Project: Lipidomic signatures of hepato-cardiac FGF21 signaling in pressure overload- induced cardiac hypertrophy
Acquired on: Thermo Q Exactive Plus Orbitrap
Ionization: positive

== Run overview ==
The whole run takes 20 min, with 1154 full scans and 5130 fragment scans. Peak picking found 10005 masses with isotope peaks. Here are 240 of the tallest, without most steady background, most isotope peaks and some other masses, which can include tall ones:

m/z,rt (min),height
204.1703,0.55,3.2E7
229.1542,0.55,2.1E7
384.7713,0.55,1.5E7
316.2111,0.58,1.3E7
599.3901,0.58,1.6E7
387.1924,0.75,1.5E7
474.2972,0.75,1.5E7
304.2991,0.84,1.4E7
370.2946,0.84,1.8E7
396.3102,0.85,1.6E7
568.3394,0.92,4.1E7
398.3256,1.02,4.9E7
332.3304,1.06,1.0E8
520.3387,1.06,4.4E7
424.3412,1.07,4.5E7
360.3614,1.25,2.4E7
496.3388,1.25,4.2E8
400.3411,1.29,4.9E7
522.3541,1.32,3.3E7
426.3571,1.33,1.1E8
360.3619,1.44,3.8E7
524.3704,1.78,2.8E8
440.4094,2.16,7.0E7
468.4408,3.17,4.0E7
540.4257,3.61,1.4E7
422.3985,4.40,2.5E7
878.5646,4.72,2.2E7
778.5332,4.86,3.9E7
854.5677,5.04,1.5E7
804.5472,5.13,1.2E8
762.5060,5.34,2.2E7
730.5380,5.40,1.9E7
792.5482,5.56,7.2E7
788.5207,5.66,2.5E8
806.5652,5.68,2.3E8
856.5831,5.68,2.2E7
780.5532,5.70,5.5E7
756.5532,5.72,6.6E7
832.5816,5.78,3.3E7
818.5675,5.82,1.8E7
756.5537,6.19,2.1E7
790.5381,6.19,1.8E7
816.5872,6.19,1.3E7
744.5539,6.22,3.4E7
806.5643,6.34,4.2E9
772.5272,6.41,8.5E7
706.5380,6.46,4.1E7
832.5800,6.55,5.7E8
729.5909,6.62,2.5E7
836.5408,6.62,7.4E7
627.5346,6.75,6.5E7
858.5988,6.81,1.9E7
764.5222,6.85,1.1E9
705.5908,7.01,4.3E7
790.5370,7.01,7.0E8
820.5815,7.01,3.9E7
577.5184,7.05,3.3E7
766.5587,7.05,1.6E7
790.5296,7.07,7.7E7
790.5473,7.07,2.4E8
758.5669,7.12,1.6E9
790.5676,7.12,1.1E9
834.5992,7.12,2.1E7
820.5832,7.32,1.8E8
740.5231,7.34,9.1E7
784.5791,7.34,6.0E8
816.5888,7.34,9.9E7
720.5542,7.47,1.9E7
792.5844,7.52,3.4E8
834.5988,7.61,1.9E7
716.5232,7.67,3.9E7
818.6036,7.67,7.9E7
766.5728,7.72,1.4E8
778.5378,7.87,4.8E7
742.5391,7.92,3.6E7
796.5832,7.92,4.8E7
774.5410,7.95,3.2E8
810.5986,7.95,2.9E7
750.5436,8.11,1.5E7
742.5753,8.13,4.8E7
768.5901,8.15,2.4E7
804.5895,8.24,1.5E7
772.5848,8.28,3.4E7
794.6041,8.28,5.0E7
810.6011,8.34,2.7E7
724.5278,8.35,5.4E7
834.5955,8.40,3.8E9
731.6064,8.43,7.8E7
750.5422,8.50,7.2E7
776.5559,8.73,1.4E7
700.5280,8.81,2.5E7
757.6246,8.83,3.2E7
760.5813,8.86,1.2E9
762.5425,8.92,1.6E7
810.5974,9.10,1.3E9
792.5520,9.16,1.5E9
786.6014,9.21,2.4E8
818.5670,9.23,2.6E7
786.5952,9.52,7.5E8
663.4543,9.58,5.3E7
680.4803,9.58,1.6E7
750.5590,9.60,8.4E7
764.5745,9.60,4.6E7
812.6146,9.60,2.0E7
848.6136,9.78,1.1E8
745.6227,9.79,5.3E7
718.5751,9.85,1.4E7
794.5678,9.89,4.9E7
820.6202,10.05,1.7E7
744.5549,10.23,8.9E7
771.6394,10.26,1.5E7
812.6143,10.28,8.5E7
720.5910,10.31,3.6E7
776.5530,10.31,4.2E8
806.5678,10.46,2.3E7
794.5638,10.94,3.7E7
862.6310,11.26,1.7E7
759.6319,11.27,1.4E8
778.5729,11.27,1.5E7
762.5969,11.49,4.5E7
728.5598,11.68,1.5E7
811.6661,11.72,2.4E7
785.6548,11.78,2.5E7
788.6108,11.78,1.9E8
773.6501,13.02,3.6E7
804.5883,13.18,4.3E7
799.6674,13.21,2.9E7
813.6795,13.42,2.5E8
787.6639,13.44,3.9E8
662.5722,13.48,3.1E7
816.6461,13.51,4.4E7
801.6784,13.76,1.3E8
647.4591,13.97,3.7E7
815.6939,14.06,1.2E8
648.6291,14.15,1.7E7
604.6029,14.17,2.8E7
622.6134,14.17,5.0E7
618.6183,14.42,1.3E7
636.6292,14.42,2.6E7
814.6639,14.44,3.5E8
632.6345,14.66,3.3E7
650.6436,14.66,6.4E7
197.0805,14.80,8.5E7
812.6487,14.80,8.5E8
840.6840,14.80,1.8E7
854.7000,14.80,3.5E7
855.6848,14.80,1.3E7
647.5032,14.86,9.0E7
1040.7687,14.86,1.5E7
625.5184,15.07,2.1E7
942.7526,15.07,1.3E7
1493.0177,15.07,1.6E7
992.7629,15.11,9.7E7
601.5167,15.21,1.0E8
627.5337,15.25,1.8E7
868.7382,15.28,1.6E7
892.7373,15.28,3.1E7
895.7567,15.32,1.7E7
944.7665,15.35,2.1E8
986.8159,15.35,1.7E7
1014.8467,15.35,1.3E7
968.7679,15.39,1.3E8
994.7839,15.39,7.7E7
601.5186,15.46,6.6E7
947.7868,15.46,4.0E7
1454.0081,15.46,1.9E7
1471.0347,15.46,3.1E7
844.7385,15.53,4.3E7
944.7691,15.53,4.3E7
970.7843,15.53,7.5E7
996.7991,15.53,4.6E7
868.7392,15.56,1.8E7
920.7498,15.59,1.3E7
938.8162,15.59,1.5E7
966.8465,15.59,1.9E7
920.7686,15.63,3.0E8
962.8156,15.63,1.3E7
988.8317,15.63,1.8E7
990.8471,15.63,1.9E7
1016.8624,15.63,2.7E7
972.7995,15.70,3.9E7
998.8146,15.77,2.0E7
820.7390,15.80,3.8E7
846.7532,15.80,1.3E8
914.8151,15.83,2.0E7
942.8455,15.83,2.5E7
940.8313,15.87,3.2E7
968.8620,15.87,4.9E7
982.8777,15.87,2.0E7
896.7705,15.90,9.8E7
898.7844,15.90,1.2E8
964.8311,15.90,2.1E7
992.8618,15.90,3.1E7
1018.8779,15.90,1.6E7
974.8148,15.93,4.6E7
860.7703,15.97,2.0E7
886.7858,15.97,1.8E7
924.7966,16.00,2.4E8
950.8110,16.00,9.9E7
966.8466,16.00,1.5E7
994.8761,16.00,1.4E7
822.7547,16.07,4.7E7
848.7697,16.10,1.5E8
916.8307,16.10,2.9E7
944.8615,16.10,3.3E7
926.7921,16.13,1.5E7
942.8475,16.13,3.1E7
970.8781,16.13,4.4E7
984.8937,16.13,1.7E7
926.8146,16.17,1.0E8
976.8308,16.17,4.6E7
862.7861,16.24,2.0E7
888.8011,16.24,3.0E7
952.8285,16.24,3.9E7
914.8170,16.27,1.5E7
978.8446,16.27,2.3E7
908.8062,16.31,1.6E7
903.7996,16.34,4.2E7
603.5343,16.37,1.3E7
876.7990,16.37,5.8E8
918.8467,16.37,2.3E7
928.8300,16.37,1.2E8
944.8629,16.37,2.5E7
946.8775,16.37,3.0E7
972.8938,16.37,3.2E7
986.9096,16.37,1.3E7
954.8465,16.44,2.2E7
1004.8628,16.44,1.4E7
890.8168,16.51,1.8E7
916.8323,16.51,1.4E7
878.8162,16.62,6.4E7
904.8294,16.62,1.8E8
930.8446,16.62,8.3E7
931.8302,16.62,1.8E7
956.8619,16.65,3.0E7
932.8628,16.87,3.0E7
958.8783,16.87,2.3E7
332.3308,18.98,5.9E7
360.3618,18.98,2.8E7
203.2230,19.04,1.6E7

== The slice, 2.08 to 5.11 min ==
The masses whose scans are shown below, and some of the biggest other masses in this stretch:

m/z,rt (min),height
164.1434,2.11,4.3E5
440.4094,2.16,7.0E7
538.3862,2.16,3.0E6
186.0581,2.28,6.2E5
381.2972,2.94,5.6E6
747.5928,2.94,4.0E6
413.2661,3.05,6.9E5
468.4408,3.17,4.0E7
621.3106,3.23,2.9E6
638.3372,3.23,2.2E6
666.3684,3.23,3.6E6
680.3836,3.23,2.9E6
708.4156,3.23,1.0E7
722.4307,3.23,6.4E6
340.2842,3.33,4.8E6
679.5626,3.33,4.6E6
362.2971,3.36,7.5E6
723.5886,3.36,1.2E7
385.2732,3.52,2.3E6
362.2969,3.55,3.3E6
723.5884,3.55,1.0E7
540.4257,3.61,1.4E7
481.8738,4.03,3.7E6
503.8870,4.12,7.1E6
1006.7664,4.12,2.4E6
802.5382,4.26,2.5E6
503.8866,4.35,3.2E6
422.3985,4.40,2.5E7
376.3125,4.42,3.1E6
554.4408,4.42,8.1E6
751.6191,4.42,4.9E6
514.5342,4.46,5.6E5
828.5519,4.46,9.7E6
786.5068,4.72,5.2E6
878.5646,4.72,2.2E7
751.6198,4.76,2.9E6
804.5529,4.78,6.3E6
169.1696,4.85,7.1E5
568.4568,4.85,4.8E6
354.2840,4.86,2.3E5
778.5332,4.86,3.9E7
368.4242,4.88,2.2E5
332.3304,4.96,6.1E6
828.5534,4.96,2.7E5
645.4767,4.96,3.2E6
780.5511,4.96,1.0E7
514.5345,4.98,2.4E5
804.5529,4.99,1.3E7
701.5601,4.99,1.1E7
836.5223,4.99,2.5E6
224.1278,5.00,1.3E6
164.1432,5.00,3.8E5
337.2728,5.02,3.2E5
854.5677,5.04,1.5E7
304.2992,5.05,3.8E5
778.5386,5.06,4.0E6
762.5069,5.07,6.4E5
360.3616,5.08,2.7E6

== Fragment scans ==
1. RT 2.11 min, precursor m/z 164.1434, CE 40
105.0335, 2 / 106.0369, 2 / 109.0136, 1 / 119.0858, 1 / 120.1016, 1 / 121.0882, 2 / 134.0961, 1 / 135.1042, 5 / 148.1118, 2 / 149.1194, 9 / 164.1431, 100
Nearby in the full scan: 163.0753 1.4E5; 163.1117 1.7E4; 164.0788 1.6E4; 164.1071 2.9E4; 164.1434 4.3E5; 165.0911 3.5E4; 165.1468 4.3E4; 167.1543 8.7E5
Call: Ion formula probably C11H18N+. Another ion of the same compound would help confirm this. (p = 0.86).
Annotated peaks: 164.1431 C11H18N+ (precursor); 149.1194 C10H15N+•; 148.1118 C10H14N+ loss of CH4; 135.1042 C9H13N+•; 134.0961 C9H12N+ loss of C2H6; 121.0882 C8H11N+•; 119.0858 C9H11+ loss of C2H7N

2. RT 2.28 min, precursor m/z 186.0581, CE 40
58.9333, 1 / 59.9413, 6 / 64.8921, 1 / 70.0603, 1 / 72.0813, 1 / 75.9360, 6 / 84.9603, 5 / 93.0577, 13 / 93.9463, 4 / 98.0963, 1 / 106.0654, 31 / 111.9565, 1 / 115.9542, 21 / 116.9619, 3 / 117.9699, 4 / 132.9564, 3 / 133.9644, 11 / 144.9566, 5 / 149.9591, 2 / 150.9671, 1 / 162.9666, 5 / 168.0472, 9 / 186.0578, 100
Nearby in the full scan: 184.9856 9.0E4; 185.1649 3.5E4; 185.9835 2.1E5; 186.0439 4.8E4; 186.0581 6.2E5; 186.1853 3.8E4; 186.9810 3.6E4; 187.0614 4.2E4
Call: Ion formula probably C8H12NO2S+. This spectrum alone may not be enough to confirm it.

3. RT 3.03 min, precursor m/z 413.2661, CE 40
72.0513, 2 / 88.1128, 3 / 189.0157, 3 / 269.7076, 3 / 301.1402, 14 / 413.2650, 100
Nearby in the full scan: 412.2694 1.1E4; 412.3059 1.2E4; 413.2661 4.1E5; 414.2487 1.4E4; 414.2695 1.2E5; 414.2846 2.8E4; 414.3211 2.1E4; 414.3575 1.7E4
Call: Tentatively Dioctyl Phthalate, CCCCCCCCOC(=O)c1ccccc1C(=O)OCCCCCCCC or a related isomer (C24H38O4, [M+Na]+). (p = 0.52).
Possible structures for C24H38O4 [M+Na]+ (probability): Dioctyl Phthalate, CCCCCCCCOC(=O)c1ccccc1C(=O)OCCCCCCCC, p=47%; other, p=53%
Annotated peaks: 413.2650 C24H38NaO4+ (precursor); 301.1402 C16H22NaO4+ loss of C8H16; 189.0157 C8H6NaO4+

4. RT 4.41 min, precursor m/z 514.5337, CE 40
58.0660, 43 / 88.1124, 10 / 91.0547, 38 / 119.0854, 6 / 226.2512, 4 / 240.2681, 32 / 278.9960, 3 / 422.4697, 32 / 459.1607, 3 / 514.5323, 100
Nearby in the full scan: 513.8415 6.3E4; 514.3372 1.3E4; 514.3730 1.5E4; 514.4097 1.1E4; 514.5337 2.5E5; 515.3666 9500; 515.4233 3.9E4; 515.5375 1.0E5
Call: Fragments with one fitting formula: 119.0854 C9H11+, 91.0547 C7H7+, 88.1124 C5H14N+, 58.0660 C3H8N+. Commonly read as 91.0547 (benzyl or tropylium), though other structures fit. Formula: undetermined. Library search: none.

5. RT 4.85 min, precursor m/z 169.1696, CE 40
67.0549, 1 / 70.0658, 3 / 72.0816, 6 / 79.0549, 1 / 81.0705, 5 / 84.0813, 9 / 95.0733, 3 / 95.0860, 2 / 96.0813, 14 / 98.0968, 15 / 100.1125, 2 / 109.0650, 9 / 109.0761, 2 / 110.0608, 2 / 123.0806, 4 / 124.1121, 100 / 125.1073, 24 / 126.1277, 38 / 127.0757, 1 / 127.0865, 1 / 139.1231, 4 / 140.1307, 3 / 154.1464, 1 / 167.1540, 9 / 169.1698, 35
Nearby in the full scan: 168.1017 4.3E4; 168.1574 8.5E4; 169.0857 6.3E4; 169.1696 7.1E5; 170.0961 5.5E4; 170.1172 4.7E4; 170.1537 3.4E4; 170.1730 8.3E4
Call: C10H21N2+; most likely C10H20N2 as [M+H]+. No structure assigned. (p = 0.92).
Annotated peaks: 169.1698 C10H21N2+ (precursor); 139.1231 C8H15N2+ loss of C2H6; 126.1277 C8H16N+ loss of C2H5N; 125.1073 C7H13N2+ loss of C3H8; 124.1121 C8H14N+ loss of C2H7N; 98.0968 C6H12N+ loss of C4H9N; 96.0813 C6H10N+ loss of C4H11N; 84.0813 C5H10N+ loss of C5H11N; 81.0705 C6H9+ loss of C4H12N2; 72.0816 C4H10N+ loss of C6H11N

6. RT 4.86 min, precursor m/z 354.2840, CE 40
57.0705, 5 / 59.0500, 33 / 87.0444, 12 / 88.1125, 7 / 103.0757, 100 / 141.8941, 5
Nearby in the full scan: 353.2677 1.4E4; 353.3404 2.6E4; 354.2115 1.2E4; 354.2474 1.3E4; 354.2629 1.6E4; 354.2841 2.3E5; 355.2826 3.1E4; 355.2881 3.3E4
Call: C17H40NO6+; most likely C17H36O6 as [M+NH4]+. No structure assigned. (p = 0.93). Likely class: Organooxygen compounds.
Possible structures for C17H36O6 [M+NH4]+ (probability): CCCCOCCOCCOCOCCOCCOCCCC, p=28%; other, p=72%
Annotated peaks: 103.0757 C5H11O2+; 87.0444 C4H7O2+; 59.0500 C3H7O+; 57.0705 C4H9+

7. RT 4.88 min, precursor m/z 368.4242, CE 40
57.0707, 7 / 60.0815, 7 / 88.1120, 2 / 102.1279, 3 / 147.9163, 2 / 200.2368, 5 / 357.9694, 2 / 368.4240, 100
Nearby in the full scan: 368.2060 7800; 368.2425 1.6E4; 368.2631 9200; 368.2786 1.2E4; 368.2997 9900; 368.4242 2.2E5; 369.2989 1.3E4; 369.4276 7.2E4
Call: Composition C25H54N+; not identified further. (p = 0.96). Likely class: Organonitrogen compounds.
Annotated peaks: 368.4240 C25H54N+ (precursor); 200.2368 C13H30N+ loss of C12H24; 102.1279 C6H16N+; 88.1120 C5H14N+; 60.0815 C3H10N+; 57.0707 C4H9+

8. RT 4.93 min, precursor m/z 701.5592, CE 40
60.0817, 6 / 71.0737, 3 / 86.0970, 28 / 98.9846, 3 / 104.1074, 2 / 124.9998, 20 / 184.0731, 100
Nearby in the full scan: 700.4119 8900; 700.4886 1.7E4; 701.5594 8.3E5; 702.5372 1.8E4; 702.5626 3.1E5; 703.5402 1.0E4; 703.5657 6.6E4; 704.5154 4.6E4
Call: sphingomyelin; SM 34:2;O2; C39H77N2O6P; [M+H]+. Sum composition; the individual chains are not resolved.
Annotated peaks: 184.0731 C5H15NO4P+; 124.9998 C2H6O4P+; 86.0970 C5H12N+; 60.0817 C3H10N+

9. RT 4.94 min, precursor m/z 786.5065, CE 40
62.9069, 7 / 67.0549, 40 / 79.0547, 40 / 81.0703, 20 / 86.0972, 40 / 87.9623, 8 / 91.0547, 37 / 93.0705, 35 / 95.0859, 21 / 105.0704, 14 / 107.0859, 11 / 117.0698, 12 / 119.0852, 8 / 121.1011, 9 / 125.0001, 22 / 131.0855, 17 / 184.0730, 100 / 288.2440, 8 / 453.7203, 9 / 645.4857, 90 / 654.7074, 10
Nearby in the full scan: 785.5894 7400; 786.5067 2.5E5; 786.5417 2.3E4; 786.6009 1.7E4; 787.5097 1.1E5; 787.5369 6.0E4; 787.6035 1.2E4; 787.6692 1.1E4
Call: Composition C45H73NO8P+; not identified further. (p = 0.96). Likely class: Glycerophospholipids.
Annotated peaks: 184.0730 C5H15NO4P+; 131.0855 C10H11+; 125.0001 C2H6O4P+; 121.1011 C9H13+; 119.0852 C9H11+; 117.0698 C9H9+; 107.0859 C8H11+; 105.0704 C8H9+; 95.0859 C7H11+; 93.0705 C7H9+; 91.0547 C7H7+; 86.0972 C5H12N+; 81.0703 C6H9+; 79.0547 C6H7+; 67.0549 C5H7+

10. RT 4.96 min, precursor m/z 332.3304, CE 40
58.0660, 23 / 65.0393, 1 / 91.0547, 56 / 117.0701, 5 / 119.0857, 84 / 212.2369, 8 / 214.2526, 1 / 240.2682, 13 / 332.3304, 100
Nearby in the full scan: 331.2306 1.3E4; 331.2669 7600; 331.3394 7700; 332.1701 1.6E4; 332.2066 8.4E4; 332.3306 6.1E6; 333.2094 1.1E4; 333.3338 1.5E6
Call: Ion formula probably C23H42N+. (p = 0.79).
Possible structures for C23H42N [M]+ (probability): dodecyl-[(4-ethylphenyl)methyl]-dimethylazanium, CCCCCCCCCCCC[N+](C)(C)Cc1ccc(CC)cc1, p=27%; Benzyl-dimethyl-tetradecylammonium, CCCCCCCCCCCCCC[N+](C)(C)Cc1ccccc1, p=8%; dodecyl-dimethyl-(1-phenylpropan-2-yl)azanium, CCCCCCCCCCCC[N+](C)(C)C(C)Cc1ccccc1, p=6%; other, p=59%
Annotated peaks: 332.3304 C23H42N+ (precursor); 240.2682 C16H34N+ loss of C7H8; 212.2369 C14H30N+ loss of C9H12; 119.0857 C9H11+; 117.0701 C9H9+; 91.0547 C7H7+; 58.0660 C3H8N+

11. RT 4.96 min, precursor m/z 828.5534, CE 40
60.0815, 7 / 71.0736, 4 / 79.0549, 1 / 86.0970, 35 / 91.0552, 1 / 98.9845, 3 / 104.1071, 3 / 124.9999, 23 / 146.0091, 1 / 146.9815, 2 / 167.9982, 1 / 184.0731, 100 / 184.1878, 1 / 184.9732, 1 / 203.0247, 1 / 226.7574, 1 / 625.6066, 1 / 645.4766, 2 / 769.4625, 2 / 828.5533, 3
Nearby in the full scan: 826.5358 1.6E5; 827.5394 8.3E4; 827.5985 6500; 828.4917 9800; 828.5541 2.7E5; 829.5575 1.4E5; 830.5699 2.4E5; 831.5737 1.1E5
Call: PC 40:9, C48H78NO8P, [M+H]+; phosphatidylcholine by its class-specific fragments. Only the total of carbons and double bonds is known.
Annotated peaks: 828.5533 C48H79NO8P+ (precursor); 184.0731 C5H15NO4P+; 124.9999 C2H6O4P+; 86.0970 C5H12N+; 60.0815 C3H10N+

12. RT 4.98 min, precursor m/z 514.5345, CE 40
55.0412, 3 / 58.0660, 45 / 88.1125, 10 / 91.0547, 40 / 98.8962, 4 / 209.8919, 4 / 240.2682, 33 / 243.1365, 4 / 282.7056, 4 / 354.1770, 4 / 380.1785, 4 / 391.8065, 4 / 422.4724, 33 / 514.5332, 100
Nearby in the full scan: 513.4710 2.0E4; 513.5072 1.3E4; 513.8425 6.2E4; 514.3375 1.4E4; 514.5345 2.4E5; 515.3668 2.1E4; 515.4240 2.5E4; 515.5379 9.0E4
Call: C36H68N+; most likely C36H68N as [M]+. No structure assigned. (p = 0.92). Likely class: Benzene and substituted derivatives.
Annotated peaks: 514.5332 C36H68N+ (precursor); 422.4724 C29H60N+ loss of C7H8; 240.2682 C16H34N+; 91.0547 C7H7+; 88.1125 C5H14N+; 58.0660 C3H8N+

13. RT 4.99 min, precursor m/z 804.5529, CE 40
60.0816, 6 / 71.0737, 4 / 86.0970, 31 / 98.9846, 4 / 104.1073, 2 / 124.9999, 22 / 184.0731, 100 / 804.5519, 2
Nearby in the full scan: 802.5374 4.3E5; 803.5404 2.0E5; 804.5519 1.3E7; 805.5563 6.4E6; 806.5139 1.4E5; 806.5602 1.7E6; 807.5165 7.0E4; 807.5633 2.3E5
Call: phosphatidylcholine; PC 38:7; C46H78NO8P; [M+H]+.
Annotated peaks: 804.5519 C46H79NO8P+ (precursor); 184.0731 C5H15NO4P+; 124.9999 C2H6O4P+; 98.9846 H4O4P+; 86.0970 C5H12N+; 60.0816 C3H10N+

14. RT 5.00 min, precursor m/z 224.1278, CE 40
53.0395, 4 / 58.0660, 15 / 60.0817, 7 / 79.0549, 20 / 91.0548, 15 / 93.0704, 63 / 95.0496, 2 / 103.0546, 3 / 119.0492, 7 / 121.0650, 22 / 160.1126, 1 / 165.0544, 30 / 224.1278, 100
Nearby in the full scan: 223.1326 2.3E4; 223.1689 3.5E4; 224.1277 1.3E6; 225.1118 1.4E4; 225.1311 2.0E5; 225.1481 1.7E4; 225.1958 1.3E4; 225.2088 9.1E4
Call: Composition C12H18NO3+; not identified further. (p = 1.00).
Possible structures for C12H18NO3 [M]+ (probability): tyrosine betaine, C[N+](C)(C)C(Cc1ccc(O)cc1)C(=O)O, p=10%; C[N+](C)(C)CC(OC(=O)O)c1ccccc1 (in silico), p=5%; other, p=85%
Annotated peaks: 224.1278 C12H18NO3+ (precursor); 165.0544 C9H9O3+ loss of C3H9N; 121.0650 C8H9O+ loss of C4H9NO2; 119.0492 C8H7O+ loss of C4H11NO2; 103.0546 C8H7+ loss of C4H11NO3; 93.0704 C7H9+ loss of C5H9NO3; 91.0548 C7H7+ loss of C5H11NO3; 79.0549 C6H7+ loss of C6H11NO3; 60.0817 C3H10N+ loss of C9H8O3; 58.0660 C3H8N+ loss of C9H10O3; 53.0395 C4H5+ loss of C8H13NO3

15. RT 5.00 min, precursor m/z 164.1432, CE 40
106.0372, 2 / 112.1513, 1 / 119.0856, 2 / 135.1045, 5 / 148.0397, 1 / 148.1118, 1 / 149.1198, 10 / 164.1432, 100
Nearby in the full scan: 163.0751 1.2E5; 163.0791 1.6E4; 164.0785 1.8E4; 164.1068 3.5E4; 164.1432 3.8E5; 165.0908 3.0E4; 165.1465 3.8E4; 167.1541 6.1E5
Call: Composition C11H18N+; not identified further. May be an in-source fragment. (p = 0.97).
Annotated peaks: 164.1432 C11H18N+ (precursor); 149.1198 C10H15N+•; 148.1118 C10H14N+ loss of CH4; 135.1045 C9H13N+•; 119.0856 C9H11+ loss of C2H7N

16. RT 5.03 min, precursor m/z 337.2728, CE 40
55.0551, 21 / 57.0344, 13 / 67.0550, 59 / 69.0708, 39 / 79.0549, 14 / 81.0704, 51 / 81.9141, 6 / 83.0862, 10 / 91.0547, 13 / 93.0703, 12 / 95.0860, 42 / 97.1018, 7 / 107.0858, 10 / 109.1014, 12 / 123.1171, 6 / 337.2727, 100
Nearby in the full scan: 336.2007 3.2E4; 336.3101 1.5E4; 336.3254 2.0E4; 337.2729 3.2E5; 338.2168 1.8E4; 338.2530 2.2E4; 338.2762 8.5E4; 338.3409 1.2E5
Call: Composition C21H37O3+; not identified further. (p = 1.00).
Annotated peaks: 337.2727 C21H37O3+ (precursor); 123.1171 C9H15+; 109.1014 C8H13+; 107.0858 C8H11+; 97.1018 C7H13+; 95.0860 C7H11+; 93.0703 C7H9+; 91.0547 C7H7+; 83.0862 C6H11+; 81.0704 C6H9+; 79.0549 C6H7+; 69.0708 C5H9+; 67.0550 C5H7+; 57.0344 C3H5O+; 55.0551 C4H7+

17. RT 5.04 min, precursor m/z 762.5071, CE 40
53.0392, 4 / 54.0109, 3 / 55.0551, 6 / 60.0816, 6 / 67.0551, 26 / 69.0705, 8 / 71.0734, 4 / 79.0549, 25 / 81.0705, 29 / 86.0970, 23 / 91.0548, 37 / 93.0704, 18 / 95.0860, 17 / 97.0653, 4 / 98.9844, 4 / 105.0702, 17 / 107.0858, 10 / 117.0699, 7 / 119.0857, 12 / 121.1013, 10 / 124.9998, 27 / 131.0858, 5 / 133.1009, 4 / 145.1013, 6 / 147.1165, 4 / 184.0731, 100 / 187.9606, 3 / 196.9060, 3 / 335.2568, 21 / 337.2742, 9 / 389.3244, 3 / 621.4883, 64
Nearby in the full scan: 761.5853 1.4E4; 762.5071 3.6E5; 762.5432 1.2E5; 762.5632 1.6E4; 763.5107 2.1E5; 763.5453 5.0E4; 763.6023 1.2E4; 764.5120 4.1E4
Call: Composition C43H73NO8P+; not identified further. (p = 0.99).
Annotated peaks: 337.2742 C21H37O3+; 184.0731 C5H15NO4P+; 145.1013 C11H13+; 133.1009 C10H13+; 131.0858 C10H11+; 124.9998 C2H6O4P+; 121.1013 C9H13+; 119.0857 C9H11+; 117.0699 C9H9+; 107.0858 C8H11+; 105.0702 C8H9+; 98.9844 H4O4P+; 97.0653 C6H9O+; 95.0860 C7H11+; 93.0704 C7H9+; 91.0548 C7H7+; 86.0970 C5H12N+; 81.0705 C6H9+; 79.0549 C6H7+; 69.0705 C5H9+; 67.0551 C5H7+; 60.0816 C3H10N+; 55.0551 C4H7+; 53.0392 C4H5+

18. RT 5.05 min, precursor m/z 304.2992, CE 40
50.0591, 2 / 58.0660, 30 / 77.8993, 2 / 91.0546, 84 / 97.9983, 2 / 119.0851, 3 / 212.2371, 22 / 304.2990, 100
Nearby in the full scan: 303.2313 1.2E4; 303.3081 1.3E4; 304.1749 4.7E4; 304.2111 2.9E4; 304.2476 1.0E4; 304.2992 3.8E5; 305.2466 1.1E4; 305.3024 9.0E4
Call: [M]+ of C21H38N: Benzododecinium, CCCCCCCCCCCC[N+](C)(C)Cc1ccccc1, or an isomer much like it. (p = 0.97).
Annotated peaks: 304.2990 C21H38N+ (precursor); 212.2371 C14H30N+ loss of C7H8; 91.0546 C7H7+; 58.0660 C3H8N+

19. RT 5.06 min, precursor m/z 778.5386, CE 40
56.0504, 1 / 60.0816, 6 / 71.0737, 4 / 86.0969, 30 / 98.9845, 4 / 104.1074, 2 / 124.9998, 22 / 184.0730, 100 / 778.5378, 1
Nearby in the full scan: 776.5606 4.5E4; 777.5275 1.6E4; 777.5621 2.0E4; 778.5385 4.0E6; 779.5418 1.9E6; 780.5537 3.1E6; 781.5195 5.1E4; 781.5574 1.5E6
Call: Fragments are those of a phosphatidylcholine. Mass fits PC 36:6, C44H76NO8P, as [M+H]+.
Annotated peaks: 778.5378 C44H77NO8P+ (precursor); 184.0730 C5H15NO4P+; 124.9998 C2H6O4P+; 86.0969 C5H12N+; 60.0816 C3H10N+

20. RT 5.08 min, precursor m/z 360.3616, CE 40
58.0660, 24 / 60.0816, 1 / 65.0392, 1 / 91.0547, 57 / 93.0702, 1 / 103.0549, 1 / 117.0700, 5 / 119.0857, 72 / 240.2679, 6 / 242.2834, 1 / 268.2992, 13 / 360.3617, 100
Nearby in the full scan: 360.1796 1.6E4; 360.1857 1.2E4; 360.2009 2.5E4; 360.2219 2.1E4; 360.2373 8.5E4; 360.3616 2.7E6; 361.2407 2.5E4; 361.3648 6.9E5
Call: Composition C25H46N+; not identified further. (p = 1.00). Likely class: Benzene and substituted derivatives.
Annotated peaks: 360.3617 C25H46N+ (precursor); 268.2992 C18H38N+ loss of C7H8; 240.2679 C16H34N+ loss of C9H12; 119.0857 C9H11+; 117.0700 C9H9+; 91.0547 C7H7+; 58.0660 C3H8N+

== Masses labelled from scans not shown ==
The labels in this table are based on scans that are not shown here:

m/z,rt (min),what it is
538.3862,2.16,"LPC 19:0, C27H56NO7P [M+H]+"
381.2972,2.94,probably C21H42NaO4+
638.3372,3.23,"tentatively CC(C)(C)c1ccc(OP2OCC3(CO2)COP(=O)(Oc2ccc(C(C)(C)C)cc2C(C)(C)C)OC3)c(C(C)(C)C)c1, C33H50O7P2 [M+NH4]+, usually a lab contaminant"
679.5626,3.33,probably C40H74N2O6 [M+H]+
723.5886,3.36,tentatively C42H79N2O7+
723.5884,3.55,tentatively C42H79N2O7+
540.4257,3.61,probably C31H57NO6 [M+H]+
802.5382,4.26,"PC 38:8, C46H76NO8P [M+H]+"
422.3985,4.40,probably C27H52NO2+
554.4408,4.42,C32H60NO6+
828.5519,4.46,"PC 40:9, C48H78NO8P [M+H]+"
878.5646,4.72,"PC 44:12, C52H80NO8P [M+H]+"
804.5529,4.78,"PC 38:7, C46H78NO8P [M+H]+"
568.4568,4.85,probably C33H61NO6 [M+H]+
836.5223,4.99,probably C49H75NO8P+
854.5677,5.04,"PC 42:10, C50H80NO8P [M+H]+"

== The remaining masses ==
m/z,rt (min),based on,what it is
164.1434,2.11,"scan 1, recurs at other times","tentatively C11H18N+ (perhaps background, or a peak's tail)"
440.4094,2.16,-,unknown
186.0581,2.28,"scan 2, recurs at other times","tentatively C8H12NO2S+ (perhaps background, or a peak's tail)"
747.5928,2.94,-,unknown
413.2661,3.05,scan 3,"tentatively Dioctyl Phthalate or an isomer, C24H38O4 [M+Na]+, usually a lab contaminant"
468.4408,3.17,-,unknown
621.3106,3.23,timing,"probably [M+H]+ of the molecule that gives 638.3372 (C33H50O7P2), usually a lab contaminant"
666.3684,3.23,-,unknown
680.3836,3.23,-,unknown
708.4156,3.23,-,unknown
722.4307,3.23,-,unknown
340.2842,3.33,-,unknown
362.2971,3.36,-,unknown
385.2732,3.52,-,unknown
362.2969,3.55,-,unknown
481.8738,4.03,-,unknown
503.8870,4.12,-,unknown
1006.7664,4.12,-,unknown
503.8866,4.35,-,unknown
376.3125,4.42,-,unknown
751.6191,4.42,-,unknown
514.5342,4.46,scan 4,unknown
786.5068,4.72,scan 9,C45H73NO8P+
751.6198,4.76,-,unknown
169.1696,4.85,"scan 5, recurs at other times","probably C10H20N2 [M+H]+ (perhaps background, or a peak's tail)"
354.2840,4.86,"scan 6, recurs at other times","probably C17H36O6 [M+NH4]+ (perhaps background, or a peak's tail)"
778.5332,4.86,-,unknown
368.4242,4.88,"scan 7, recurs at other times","C25H54N+ (perhaps background, or a peak's tail)"
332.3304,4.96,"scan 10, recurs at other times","tentatively C23H42N+ (perhaps background, or a peak's tail)"
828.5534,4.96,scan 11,"PC 40:9, C48H78NO8P [M+H]+"
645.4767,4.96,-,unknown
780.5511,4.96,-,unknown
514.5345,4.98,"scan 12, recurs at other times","probably C36H68N [M]+ (perhaps background, or a peak's tail)"
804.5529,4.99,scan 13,"PC 38:7, C46H78NO8P [M+H]+"
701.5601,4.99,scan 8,"SM 34:2;O2, C39H77N2O6P [M+H]+"
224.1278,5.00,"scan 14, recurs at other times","C12H18NO3+ (perhaps background, or a peak's tail)"
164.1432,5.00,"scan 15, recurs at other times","C11H18N+ (perhaps background, or a peak's tail)"
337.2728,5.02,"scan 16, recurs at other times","C21H37O3+ (perhaps background, or a peak's tail)"
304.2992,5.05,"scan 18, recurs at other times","Benzododecinium or an isomer, C21H38N [M]+, usually a lab contaminant (perhaps background, or a peak's tail)"
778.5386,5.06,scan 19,"PC 36:6, C44H76NO8P [M+H]+"
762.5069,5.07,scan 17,C43H73NO8P+
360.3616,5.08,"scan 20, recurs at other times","C25H46N+ (perhaps background, or a peak's tail)"

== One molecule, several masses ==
- At 3.23 min, 2 masses probably come from one molecule, tentatively CC(C)(C)c1ccc(OP2OCC3(CO2)COP(=O)(Oc2ccc(C(C)(C)C)cc2C(C)(C)C)OC3)c(C(C)(C)C)c1 (C33H50O7P2), usually a lab contaminant: 638.3372 [M+NH4]+ and 621.3106 [M+H]+.